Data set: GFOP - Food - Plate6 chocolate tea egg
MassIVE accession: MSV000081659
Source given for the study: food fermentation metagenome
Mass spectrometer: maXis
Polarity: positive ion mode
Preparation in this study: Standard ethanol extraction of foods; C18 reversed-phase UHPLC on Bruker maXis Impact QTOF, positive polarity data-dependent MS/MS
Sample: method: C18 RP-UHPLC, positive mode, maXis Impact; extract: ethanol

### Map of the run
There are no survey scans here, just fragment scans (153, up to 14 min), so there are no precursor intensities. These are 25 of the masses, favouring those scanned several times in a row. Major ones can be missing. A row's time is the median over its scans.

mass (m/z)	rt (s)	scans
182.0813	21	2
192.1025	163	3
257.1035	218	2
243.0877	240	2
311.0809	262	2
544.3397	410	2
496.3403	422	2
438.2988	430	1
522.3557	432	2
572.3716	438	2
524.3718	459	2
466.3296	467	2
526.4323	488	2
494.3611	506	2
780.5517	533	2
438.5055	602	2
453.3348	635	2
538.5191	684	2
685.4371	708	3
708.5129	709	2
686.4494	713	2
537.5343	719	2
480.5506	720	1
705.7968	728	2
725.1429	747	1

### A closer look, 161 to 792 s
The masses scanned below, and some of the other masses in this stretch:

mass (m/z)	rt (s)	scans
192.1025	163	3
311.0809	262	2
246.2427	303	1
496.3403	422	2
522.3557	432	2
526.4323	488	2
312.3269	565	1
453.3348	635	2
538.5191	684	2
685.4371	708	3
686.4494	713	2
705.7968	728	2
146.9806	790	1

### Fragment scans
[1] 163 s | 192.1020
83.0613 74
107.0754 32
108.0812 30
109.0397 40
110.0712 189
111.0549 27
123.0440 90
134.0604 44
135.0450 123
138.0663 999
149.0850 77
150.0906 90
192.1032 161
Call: Ion formula C11H14NO2+; adduct and structure open. This scan alone may not settle the call.

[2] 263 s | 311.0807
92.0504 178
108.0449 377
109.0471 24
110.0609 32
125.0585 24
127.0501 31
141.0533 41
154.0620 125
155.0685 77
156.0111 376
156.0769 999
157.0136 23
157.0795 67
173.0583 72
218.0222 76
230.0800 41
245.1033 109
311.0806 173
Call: Likely Sulfadimethoxine, COc1cc(NS(=O)(=O)c2ccc(N)cc2)nc(OC)n1 (C12H14N4O4S, [M+H]+).
Possible structures for C12H14N4O4S [M+H]+ (probability):
0.79 Sulfadimethoxine, COc1cc(NS(=O)(=O)c2ccc(N)cc2)nc(OC)n1
0.09 sulphamoprine, COc1cc(OC)nc(NS(=O)(=O)c2ccc(N)cc2)n1
0.05 Sulfadoxine, COc1ncnc(NS(=O)(=O)c2ccc(N)cc2)c1OC
0.07 other
Annotated peaks:
311.0806 C12H15N4O4S+ (precursor)
245.1033 C12H13N4O2+ (H2O2S lost)
156.0769 C6H10N3O2+ (*Nc1cc(OC)nc(OC)n1)
156.0111 C6H6NO2S+ (*S(=O)(=O)c1ccc(N)cc1)
154.0620 C6H8N3O2+ (*Nc1cc(OC)nc(OC)n1)
108.0449 C6H6NO+
92.0504 C6H6N+ (*c1ccc(N)cc1)

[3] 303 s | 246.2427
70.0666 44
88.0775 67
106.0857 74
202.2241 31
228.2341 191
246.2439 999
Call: Ion formula C14H32NO2+; adduct and structure open. This scan alone may not settle the call.

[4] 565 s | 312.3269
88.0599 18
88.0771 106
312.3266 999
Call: Ion formula C20H42NO+; adduct and structure open. This scan alone may not settle the call.

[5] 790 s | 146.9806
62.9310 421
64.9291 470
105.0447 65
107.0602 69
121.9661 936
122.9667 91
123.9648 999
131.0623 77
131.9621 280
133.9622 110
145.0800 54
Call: Likely inorganic or metal-containing ion.

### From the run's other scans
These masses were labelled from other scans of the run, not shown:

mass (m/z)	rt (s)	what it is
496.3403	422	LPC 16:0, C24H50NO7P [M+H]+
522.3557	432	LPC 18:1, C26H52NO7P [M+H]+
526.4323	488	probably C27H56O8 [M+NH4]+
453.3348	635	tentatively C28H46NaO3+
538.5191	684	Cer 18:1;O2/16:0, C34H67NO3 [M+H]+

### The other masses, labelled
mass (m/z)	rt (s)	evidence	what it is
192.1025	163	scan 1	probably C11H14NO2+
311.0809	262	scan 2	likely Sulfadimethoxine, C12H14N4O4S [M+H]+, often an added standard
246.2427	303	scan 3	probably C14H32NO2+
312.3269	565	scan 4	probably C20H42NO+
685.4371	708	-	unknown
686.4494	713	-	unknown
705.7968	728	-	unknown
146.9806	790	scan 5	probably an inorganic or metal-containing ion